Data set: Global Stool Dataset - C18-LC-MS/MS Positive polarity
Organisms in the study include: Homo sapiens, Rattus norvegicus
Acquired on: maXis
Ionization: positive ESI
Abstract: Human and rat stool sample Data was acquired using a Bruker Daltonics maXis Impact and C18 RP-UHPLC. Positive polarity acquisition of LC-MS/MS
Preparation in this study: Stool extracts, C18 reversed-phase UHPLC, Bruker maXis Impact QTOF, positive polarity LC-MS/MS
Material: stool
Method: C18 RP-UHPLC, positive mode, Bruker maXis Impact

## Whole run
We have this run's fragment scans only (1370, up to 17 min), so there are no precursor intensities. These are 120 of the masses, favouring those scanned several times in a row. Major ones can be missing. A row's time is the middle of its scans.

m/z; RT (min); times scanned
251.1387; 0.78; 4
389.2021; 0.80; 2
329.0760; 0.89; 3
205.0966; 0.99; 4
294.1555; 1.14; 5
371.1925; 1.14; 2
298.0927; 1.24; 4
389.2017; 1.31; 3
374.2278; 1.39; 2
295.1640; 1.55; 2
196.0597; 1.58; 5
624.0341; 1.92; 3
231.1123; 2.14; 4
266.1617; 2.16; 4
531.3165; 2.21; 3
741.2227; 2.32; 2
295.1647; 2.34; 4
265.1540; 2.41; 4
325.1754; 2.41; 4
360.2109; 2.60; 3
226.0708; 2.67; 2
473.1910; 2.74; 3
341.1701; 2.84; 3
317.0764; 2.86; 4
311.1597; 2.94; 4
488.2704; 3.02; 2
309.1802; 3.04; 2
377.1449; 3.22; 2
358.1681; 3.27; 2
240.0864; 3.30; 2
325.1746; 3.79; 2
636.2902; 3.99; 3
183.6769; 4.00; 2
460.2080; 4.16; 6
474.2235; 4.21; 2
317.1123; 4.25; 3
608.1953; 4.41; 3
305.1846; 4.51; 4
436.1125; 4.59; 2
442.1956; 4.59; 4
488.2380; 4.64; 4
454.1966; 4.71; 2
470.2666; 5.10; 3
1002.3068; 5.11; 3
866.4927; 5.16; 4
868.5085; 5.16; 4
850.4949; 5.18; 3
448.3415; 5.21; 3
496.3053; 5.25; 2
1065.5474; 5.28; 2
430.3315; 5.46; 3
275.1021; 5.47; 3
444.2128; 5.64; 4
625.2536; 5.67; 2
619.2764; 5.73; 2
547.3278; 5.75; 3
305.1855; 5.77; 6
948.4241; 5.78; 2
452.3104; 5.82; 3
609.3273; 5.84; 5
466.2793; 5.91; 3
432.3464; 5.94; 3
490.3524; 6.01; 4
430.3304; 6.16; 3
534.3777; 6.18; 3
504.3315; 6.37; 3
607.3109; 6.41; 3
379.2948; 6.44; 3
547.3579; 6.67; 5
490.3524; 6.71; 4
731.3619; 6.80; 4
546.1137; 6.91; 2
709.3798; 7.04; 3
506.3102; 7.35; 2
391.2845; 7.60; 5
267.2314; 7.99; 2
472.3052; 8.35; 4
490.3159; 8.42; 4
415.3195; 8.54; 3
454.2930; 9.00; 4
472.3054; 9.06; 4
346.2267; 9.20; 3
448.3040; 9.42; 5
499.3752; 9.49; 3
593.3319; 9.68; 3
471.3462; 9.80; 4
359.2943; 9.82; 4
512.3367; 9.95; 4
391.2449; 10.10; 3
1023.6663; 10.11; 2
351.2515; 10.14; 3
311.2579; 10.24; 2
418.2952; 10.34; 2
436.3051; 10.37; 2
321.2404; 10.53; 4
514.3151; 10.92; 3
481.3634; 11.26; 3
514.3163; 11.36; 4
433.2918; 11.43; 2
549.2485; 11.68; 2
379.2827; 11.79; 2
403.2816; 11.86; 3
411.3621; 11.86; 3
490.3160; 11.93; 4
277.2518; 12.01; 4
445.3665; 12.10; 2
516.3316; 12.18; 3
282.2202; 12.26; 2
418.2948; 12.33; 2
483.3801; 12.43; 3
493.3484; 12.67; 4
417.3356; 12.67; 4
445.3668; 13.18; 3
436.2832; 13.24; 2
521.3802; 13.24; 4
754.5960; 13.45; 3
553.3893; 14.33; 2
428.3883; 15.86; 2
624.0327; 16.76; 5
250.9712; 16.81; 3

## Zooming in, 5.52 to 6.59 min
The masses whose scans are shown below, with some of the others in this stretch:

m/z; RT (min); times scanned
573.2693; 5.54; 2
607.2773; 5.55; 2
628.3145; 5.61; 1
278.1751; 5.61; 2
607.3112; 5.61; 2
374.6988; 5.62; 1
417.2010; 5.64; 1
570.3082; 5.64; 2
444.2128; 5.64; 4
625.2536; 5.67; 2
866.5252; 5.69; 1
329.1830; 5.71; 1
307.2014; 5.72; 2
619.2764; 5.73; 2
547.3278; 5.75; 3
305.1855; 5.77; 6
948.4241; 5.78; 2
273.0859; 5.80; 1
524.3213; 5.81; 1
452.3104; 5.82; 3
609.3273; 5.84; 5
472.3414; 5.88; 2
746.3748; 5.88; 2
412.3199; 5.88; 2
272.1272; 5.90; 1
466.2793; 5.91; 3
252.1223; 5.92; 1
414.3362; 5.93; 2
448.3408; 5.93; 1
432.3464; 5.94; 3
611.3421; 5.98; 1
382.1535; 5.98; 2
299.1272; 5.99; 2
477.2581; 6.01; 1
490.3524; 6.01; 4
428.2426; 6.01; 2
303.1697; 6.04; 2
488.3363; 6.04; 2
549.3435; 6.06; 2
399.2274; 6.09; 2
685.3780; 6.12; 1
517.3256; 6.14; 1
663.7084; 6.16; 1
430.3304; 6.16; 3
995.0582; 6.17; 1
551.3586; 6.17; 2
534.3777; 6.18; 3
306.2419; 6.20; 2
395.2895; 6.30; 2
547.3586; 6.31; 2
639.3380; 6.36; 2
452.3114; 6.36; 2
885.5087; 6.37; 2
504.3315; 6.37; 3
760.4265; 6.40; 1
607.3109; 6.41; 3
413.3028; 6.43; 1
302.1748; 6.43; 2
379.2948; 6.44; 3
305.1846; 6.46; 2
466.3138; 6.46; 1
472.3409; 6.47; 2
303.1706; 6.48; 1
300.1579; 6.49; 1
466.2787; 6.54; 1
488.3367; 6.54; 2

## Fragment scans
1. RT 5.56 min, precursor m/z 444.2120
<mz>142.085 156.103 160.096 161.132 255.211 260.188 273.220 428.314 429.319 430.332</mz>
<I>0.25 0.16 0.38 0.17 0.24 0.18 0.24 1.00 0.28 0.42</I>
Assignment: By mass alone: 161.132 C12H17+, 160.096 C7H14NO3+. No formula scored well. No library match.

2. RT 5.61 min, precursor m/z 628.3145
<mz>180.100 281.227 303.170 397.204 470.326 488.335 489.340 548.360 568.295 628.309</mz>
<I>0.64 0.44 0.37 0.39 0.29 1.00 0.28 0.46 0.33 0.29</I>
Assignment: Losses from the precursor: C2H4O2 to 568.295. No formula scored well. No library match.

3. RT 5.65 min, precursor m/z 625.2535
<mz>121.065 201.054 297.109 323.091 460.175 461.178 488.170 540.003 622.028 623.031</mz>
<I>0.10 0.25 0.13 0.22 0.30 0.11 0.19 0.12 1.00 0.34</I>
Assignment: C36H37N2O8+; most likely C36H36N2O8 as [M+H]+. No structure assigned. Much of the strong signal is not assigned to this ion.

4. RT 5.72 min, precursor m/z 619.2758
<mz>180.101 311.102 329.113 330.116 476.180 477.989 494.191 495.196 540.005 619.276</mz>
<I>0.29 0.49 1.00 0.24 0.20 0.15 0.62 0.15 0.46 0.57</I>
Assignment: C33H39N4O8+; most likely C33H38N4O8 as [M+H]+. No structure assigned. Class: Tetrapyrroles and derivatives.
Peak formulas, by exact mass:
- 619.276 = C33H39N4O8+ (precursor)
- 494.191 = C26H28N3O7+
- 476.180 = C26H26N3O6+
- 329.113 = C17H17N2O5+
- 311.102 = C17H15N2O4+
- 180.101 = C10H14NO2+

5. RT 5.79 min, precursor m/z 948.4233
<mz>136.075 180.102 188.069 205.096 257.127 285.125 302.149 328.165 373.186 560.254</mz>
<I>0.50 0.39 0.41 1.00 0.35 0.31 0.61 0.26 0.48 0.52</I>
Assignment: Best ion formula, uncertain: C49H58N9O11+.
Peak formulas, by exact mass:
- 328.165 = C18H22N3O3+
- 302.149 = C16H20N3O3+
- 257.127 = C15H17N2O2+
- 205.096 = C11H13N2O2+
- 188.069 = C11H10NO2+
- 180.102 = C10H14NO2+
- 136.075 = C8H10NO+

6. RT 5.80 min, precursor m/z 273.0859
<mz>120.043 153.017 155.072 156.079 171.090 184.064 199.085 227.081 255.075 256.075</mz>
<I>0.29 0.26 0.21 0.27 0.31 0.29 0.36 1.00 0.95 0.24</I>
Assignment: The ion is C14H13N2O4+.

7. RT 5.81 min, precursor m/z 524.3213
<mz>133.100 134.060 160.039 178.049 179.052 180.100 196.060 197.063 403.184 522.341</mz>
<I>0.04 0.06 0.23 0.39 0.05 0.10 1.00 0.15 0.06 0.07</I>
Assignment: Best ion formula, uncertain: C28H46NO8+.
Peak formulas, by exact mass:
- 196.060 = C9H10NO4+
- 180.100 = C10H14NO2+
- 178.049 = C9H8NO3+
- 160.039 = C9H6NO2+
- 134.060 = C8H8NO+

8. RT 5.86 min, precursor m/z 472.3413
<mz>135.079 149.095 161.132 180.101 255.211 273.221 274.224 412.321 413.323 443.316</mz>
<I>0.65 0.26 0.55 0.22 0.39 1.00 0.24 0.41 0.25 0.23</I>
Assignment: The ion is C29H46NO4+.
Peak formulas, by exact mass:
- 443.316 = C28H43O4+ loss of CH3N
- 412.321 = C27H42NO2+ loss of C2H4O2
- 273.221 = C19H29O+
- 255.211 = C19H27+
- 180.101 = C10H14NO2+
- 161.132 = C12H17+
- 149.095 = C10H13O+

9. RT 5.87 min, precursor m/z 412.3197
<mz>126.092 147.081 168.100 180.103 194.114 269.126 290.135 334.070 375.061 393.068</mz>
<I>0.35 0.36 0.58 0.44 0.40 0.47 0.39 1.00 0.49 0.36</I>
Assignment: Best ion formula, uncertain: C27H42NO2+. This scan alone may not settle the call. Much of the strong signal is not assigned to this ion.

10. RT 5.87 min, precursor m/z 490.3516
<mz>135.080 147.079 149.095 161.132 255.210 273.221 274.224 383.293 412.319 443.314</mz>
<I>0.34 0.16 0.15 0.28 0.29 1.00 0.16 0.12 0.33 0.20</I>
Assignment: C29H48NO5+; most likely C29H47NO5 as [M+H]+. No structure assigned. Class: Steroids and steroid derivatives.
Chance of each structure for C29H47NO5 [M+H]+:
- CC(=O)OC1CC(CO)CNC12OC1CC3C4CCC5CC(O)CCC5(C)C4CCC3(C)C1C2C (in silico): 0.10
- none of these: 0.90
Peak formulas, by exact mass:
- 443.314 = C28H43O4+ loss of CH5NO
- 412.319 = C27H42NO2+ loss of C2H6O3
- 383.293 = C26H39O2+
- 273.221 = C19H29O+
- 255.210 = C19H27+
- 161.132 = C12H17+
- 149.095 = C10H13O+
- 147.079 = C10H11O+
- 135.080 = C9H11O+

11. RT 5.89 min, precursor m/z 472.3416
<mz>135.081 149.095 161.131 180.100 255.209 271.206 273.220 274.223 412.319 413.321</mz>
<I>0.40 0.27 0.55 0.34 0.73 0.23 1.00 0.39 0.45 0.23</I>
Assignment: The ion is C29H46NO4+.
Peak formulas, by exact mass:
- 412.319 = C27H42NO2+ loss of C2H4O2
- 273.220 = C19H29O+
- 271.206 = C19H27O+
- 255.209 = C19H27+
- 161.131 = C12H17+
- 149.095 = C10H13O+
- 135.081 = C9H11O+

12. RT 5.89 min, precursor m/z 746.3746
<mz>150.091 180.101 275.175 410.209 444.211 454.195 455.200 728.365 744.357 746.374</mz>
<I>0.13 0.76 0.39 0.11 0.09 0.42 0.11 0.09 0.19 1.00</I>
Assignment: Losses from the precursor: H2O to 728.365. No formula scored well. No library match.

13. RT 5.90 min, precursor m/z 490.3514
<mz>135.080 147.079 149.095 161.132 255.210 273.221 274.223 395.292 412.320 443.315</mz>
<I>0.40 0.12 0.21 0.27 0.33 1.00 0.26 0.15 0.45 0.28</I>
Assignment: The ion is C29H48NO5+. Class: Steroids and steroid derivatives.
Peak formulas, by exact mass:
- 443.315 = C28H43O4+ loss of CH5NO
- 412.320 = C27H42NO2+ loss of C2H6O3
- 395.292 = C27H39O2+
- 273.221 = C19H29O+
- 255.210 = C19H27+
- 161.132 = C12H17+
- 149.095 = C10H13O+
- 147.079 = C10H11O+
- 135.080 = C9H11O+

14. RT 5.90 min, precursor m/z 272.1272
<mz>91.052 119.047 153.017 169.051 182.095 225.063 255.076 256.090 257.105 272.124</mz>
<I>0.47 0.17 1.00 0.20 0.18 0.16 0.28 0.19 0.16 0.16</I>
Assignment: Best ion formula, uncertain: C16H18NO3+.

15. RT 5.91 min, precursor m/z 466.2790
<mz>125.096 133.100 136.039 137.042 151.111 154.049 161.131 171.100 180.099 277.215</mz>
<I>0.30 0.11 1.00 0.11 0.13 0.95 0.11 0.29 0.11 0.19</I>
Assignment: C25H40NO7+; most likely C25H39NO7 as [M+H]+. No structure assigned.
Peak formulas, by exact mass:
- 277.215 = C18H29O2+
- 161.131 = C12H17+
- 154.049 = C7H8NO3+
- 151.111 = C10H15O+
- 136.039 = C7H6NO2+
- 133.100 = C10H13+
- 125.096 = C8H13O+

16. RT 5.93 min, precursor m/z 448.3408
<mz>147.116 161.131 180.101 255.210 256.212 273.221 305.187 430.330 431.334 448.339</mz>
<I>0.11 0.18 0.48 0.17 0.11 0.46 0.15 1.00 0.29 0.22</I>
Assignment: The ion is C27H46NO4+. Class: Steroids and steroid derivatives.
Peak formulas, by exact mass:
- 448.339 = C27H46NO4+ (precursor)
- 430.330 = C27H44NO3+ loss of H2O
- 273.221 = C19H29O+
- 255.210 = C19H27+
- 180.101 = C10H14NO2+
- 161.131 = C12H17+
- 147.116 = C11H15+

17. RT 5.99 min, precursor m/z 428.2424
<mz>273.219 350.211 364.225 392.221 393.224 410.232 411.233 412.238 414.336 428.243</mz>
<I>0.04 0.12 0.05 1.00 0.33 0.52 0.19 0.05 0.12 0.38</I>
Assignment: The ion is C25H34NO5+.
Chance of each structure for C25H33NO5 [M+H]+:
- Cytochalasin Z11, C=C1C(C)C2C(Cc3ccccc3)NC(=O)C2(O)C(C=CCC(C)C(=O)C(C)O)C1O: 0.18
- Cytochalasin Z15E, CC(=O)C(O)C(C)CC=CC1C2OC2(C)C(C)C2C(Cc3ccccc3)NC(=O)C12O: 0.03
- none of these: 0.79
Peak formulas, by exact mass:
- 428.243 = C25H34NO5+ (precursor)
- 410.232 = C25H32NO4+ loss of H2O
- 392.221 = C25H30NO3+ loss of 2 H2O
- 364.225 = C24H30NO2+ loss of CH2O2 + H2O
- 350.211 = C23H28NO2+ loss of C2H6O3

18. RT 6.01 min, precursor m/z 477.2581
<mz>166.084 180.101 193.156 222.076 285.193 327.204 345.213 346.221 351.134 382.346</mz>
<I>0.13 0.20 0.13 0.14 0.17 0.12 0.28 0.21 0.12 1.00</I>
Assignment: Best ion formula, uncertain: C25H37N2O7+. This scan alone may not settle the call.

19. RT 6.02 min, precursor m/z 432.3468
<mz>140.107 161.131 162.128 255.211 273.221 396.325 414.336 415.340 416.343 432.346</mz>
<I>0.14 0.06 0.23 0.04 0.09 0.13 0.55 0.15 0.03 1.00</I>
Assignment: C27H46NO3+; most likely C27H45NO3 as [M+H]+. No structure assigned. Class: Steroids and steroid derivatives.
Peak formulas, by exact mass:
- 432.346 = C27H46NO3+ (precursor)
- 414.336 = C27H44NO2+ loss of H2O
- 396.325 = C27H42NO+ loss of 2 H2O
- 273.221 = C19H29O+
- 255.211 = C19H27+
- 162.128 = C11H16N+
- 161.131 = C12H17+
- 140.107 = C8H14NO+

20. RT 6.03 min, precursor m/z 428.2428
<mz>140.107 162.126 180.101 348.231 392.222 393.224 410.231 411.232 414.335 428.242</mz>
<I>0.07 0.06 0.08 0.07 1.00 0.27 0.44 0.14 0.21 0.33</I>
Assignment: The ion is C25H34NO5+.
Chance of each structure for C25H33NO5 [M+H]+:
- Cytochalasin Z11, C=C1C(C)C2C(Cc3ccccc3)NC(=O)C2(O)C(C=CCC(C)C(=O)C(C)O)C1O: 0.18
- Cytochalasin Z15E, CC(=O)C(O)C(C)CC=CC1C2OC2(C)C(C)C2C(Cc3ccccc3)NC(=O)C12O: 0.03
- none of these: 0.79
Peak formulas, by exact mass:
- 428.242 = C25H34NO5+ (precursor)
- 410.231 = C25H32NO4+ loss of H2O
- 392.222 = C25H30NO3+ loss of 2 H2O
- 348.231 = C24H30NO+ loss of CH4O4
- 180.101 = C10H14NO2+
- 140.107 = C8H14NO+

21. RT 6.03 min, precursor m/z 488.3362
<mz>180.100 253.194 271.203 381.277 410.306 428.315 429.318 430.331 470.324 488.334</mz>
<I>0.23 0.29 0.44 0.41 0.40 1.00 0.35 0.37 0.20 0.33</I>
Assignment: C29H46NO5+; most likely C29H45NO5 as [M+H]+. No structure assigned. Class: Steroids and steroid derivatives.
Peak formulas, by exact mass:
- 488.334 = C29H46NO5+ (precursor)
- 470.324 = C29H44NO4+ loss of H2O
- 430.331 = C27H44NO3+ loss of C2H2O2
- 428.315 = C27H42NO3+ loss of C2H4O2
- 410.306 = C27H40NO2+ loss of C2H6O3
- 381.277 = C26H37O2+
- 253.194 = C19H25+

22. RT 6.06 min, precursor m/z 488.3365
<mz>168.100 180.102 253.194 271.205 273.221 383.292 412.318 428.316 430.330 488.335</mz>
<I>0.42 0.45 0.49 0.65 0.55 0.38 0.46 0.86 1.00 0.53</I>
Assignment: Best ion formula, uncertain: C29H46NO5+.
Peak formulas, by exact mass:
- 488.335 = C29H46NO5+ (precursor)
- 430.330 = C27H44NO3+ loss of C2H2O2
- 428.316 = C27H42NO3+ loss of C2H4O2
- 383.292 = C26H39O2+
- 273.221 = C19H29O+
- 271.205 = C19H27O+
- 253.194 = C19H25+
- 180.102 = C10H14NO2+
- 168.100 = C9H14NO2+

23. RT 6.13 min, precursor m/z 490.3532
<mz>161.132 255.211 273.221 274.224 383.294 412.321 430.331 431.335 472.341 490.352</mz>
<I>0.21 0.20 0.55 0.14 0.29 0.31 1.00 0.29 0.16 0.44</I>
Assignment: C29H48NO5+; most likely C29H47NO5 as [M+H]+. No structure assigned. Class: Steroids and steroid derivatives.
Chance of each structure for C29H47NO5 [M+H]+:
- CC(=O)OC1CC(CO)CNC12OC1CC3C4CCC5CC(O)CCC5(C)C4CCC3(C)C1C2C (in silico): 0.15
- CC(=O)OC1CCC2(C)C(CCC3C2CCC2(C)C3CC3OC4(NCC(CO)CC4O)C(C)C32)C1 (in silico): 0.03
- none of these: 0.82
Peak formulas, by exact mass:
- 490.352 = C29H48NO5+ (precursor)
- 472.341 = C29H46NO4+ loss of H2O
- 430.331 = C27H44NO3+ loss of C2H4O2
- 412.321 = C27H42NO2+ loss of C2H6O3
- 383.294 = C26H39O2+
- 273.221 = C19H29O+
- 255.211 = C19H27+
- 161.132 = C12H17+

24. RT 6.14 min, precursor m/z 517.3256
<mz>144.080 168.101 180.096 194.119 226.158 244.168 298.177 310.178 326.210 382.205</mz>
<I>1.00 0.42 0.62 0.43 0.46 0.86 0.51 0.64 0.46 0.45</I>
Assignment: Best ion formula, uncertain: C29H45N2O6+.
Peak formulas, by exact mass:
- 326.210 = C21H28NO2+
- 310.178 = C20H24NO2+
- 298.177 = C16H26O5+•
- 244.168 = C16H22NO+
- 226.158 = C16H20N+
- 168.101 = C9H14NO2+
- 144.080 = C10H10N+

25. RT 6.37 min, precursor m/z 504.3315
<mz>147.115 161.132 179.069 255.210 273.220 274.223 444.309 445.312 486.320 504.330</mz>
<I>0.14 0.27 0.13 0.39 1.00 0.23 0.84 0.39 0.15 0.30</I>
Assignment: C29H46NO6+; most likely C29H45NO6 as [M+H]+. No structure assigned. Class: Steroids and steroid derivatives.
Chance of each structure for C29H45NO6 [M+H]+:
- CC(=O)OC1CC(C(=O)O)CNC12OC1CC3C4CCC5CC(O)CCC5(C)C4CCC3(C)C1C2C (in silico): 0.11
- none of these: 0.89
Peak formulas, by exact mass:
- 504.330 = C29H46NO6+ (precursor)
- 486.320 = C29H44NO5+ loss of H2O
- 444.309 = C27H42NO4+ loss of C2H4O2
- 273.220 = C19H29O+
- 255.210 = C19H27+
- 179.069 = C10H11O3+
- 161.132 = C12H17+
- 147.115 = C11H15+

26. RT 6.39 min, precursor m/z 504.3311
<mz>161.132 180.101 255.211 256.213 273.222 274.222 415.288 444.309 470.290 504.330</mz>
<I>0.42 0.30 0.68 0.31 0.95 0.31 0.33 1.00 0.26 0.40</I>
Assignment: C29H46NO6+; most likely C29H45NO6 as [M+H]+. No structure assigned. Class: Steroids and steroid derivatives.
Chance of each structure for C29H45NO6 [M+H]+:
- CC(=O)OC1CC(C(=O)O)CNC12OC1CC3C4CCC5CC(O)CCC5(C)C4CCC3(C)C1C2C (in silico): 0.11
- none of these: 0.89
Peak formulas, by exact mass:
- 504.330 = C29H46NO6+ (precursor)
- 470.290 = C28H40NO5+
- 444.309 = C27H42NO4+ loss of C2H4O2
- 415.288 = C29H37NO+•
- 273.222 = C19H29O+
- 255.211 = C19H27+
- 180.101 = C10H14NO2+
- 161.132 = C12H17+

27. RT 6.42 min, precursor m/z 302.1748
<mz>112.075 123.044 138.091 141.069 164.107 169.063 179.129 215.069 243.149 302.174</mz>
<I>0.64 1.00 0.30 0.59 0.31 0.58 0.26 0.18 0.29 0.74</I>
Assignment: C18H24NO3+; most likely C18H23NO3 as [M+H]+. No structure assigned.
Chance of each structure for C18H23NO3 [M+H]+:
- O=C(C=CC=CCCc1ccc(O)c(O)c1)N1CCCCC1 (in silico): 0.11
- none of these: 0.89
Peak formulas, by exact mass:
- 302.174 = C18H24NO3+ (precursor)
- 215.069 = C13H11O3+ loss of C5H13N
- 179.129 = C11H17NO+•
- 169.063 = C12H9O+
- 164.107 = C10H14NO+
- 141.069 = C11H9+
- 138.091 = C8H12NO+
- 123.044 = C7H7O2+
- 112.075 = C6H10NO+

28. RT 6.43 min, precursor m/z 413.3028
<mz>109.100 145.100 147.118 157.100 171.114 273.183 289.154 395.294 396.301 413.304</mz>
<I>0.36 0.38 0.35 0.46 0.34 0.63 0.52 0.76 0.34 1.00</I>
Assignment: Best ion formula, uncertain: C27H41O3+. Much of the strong signal is not assigned to this ion.

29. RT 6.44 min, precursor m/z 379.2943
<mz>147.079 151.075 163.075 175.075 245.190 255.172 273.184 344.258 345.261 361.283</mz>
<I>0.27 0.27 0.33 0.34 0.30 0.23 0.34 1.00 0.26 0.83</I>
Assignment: Best ion formula, uncertain: C22H39N2O3+.
Peak formulas, by exact mass:
- 361.283 = C22H37N2O2+ loss of H2O
- 344.258 = C22H34NO2+ loss of H2O + NH3
- 245.190 = C17H25O+
- 175.075 = C11H11O2+
- 163.075 = C10H11O2+
- 151.075 = C9H11O2+
- 147.079 = C10H11O+

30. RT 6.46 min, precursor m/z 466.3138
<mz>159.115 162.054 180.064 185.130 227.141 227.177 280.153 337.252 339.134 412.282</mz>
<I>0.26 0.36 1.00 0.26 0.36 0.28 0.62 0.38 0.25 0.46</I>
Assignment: The ion is C26H44NO6+. Class: Steroids and steroid derivatives.
Peak formulas, by exact mass:
- 412.282 = C26H38NO3+ loss of 3 H2O
- 337.252 = C24H33O+
- 280.153 = C15H22NO4+
- 227.141 = C16H19O+
- 180.064 = C9H10NO3+
- 162.054 = C9H8NO2+

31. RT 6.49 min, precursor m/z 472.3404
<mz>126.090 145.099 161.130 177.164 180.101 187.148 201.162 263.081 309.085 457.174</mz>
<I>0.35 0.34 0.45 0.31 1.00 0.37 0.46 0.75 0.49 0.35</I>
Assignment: Best ion formula, uncertain: C29H46NO4+. Much of the strong signal is not assigned to this ion.

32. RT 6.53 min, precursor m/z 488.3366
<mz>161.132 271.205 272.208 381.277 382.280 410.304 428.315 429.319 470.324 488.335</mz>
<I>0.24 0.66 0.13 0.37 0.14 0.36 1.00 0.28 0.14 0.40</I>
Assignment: C29H46NO5+; most likely C29H45NO5 as [M+H]+. No structure assigned. Class: Steroids and steroid derivatives.
Peak formulas, by exact mass:
- 488.335 = C29H46NO5+ (precursor)
- 470.324 = C29H44NO4+ loss of H2O
- 428.315 = C27H42NO3+ loss of C2H4O2
- 410.304 = C27H40NO2+ loss of C2H6O3
- 381.277 = C26H37O2+
- 271.205 = C19H27O+
- 161.132 = C12H17+

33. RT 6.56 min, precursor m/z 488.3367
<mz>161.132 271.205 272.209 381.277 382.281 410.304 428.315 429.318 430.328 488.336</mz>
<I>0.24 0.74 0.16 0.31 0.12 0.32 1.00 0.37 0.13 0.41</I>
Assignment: C29H46NO5+; most likely C29H45NO5 as [M+H]+. No structure assigned. Class: Steroids and steroid derivatives.
Peak formulas, by exact mass:
- 488.336 = C29H46NO5+ (precursor)
- 430.328 = C27H44NO3+ loss of C2H2O2
- 428.315 = C27H42NO3+ loss of C2H4O2
- 410.304 = C27H40NO2+ loss of C2H6O3
- 381.277 = C26H37O2+
- 271.205 = C19H27O+
- 161.132 = C12H17+

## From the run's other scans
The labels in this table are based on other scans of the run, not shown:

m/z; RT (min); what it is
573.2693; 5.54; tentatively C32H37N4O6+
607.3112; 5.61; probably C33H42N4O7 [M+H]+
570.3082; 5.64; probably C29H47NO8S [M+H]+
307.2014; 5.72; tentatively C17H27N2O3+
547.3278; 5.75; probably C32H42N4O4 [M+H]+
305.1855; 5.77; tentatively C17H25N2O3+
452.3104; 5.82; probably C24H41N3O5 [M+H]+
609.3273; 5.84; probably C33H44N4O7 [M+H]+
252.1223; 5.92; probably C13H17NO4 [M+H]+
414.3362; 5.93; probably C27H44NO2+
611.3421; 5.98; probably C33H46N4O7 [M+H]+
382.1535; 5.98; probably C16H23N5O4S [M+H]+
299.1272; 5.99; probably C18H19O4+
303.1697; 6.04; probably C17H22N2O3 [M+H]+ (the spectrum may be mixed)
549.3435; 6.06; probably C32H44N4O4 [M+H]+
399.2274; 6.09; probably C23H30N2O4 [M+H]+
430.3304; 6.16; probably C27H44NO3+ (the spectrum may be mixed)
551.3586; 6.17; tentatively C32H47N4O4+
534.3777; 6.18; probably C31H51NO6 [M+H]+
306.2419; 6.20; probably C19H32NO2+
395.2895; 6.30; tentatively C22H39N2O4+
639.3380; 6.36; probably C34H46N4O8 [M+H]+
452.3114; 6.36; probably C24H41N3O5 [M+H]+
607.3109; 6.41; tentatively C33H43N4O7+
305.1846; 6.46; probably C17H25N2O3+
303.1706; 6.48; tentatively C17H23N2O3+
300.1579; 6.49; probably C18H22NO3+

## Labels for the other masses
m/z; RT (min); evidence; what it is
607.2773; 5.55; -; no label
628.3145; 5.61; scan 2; no label
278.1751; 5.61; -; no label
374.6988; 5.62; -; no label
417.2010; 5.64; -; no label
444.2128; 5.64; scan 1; no label
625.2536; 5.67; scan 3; probably C36H36N2O8 [M+H]+ (the spectrum may be mixed)
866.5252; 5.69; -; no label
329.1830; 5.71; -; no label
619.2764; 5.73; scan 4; probably C33H38N4O8 [M+H]+
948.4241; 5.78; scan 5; tentatively C49H58N9O11+
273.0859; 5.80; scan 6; probably C14H13N2O4+
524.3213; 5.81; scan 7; tentatively C28H46NO8+
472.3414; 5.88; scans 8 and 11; C29H46NO4+
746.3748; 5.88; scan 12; no label
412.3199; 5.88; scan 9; tentatively C27H42NO2+ (the spectrum may be mixed)
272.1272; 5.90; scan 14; tentatively C16H18NO3+
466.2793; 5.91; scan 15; probably C25H39NO7 [M+H]+
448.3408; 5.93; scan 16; C27H46NO4+
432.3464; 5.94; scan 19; probably C27H45NO3 [M+H]+
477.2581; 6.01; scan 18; tentatively C25H37N2O7+
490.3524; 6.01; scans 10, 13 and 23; probably C29H47NO5 [M+H]+
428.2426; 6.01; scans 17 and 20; C25H34NO5+
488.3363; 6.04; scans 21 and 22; probably C29H45NO5 [M+H]+
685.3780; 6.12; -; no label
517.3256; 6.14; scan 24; tentatively C29H45N2O6+
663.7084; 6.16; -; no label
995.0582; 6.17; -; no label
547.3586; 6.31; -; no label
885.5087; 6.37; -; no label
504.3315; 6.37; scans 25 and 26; probably C29H45NO6 [M+H]+
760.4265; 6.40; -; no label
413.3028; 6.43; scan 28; tentatively C27H41O3+ (the spectrum may be mixed)
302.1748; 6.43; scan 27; probably C18H23NO3 [M+H]+
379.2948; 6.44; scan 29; tentatively C22H39N2O3+
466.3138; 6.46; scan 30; C26H44NO6+
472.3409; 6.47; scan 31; tentatively C29H46NO4+ (the spectrum may be mixed)
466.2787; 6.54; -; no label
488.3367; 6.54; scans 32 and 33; probably C29H45NO5 [M+H]+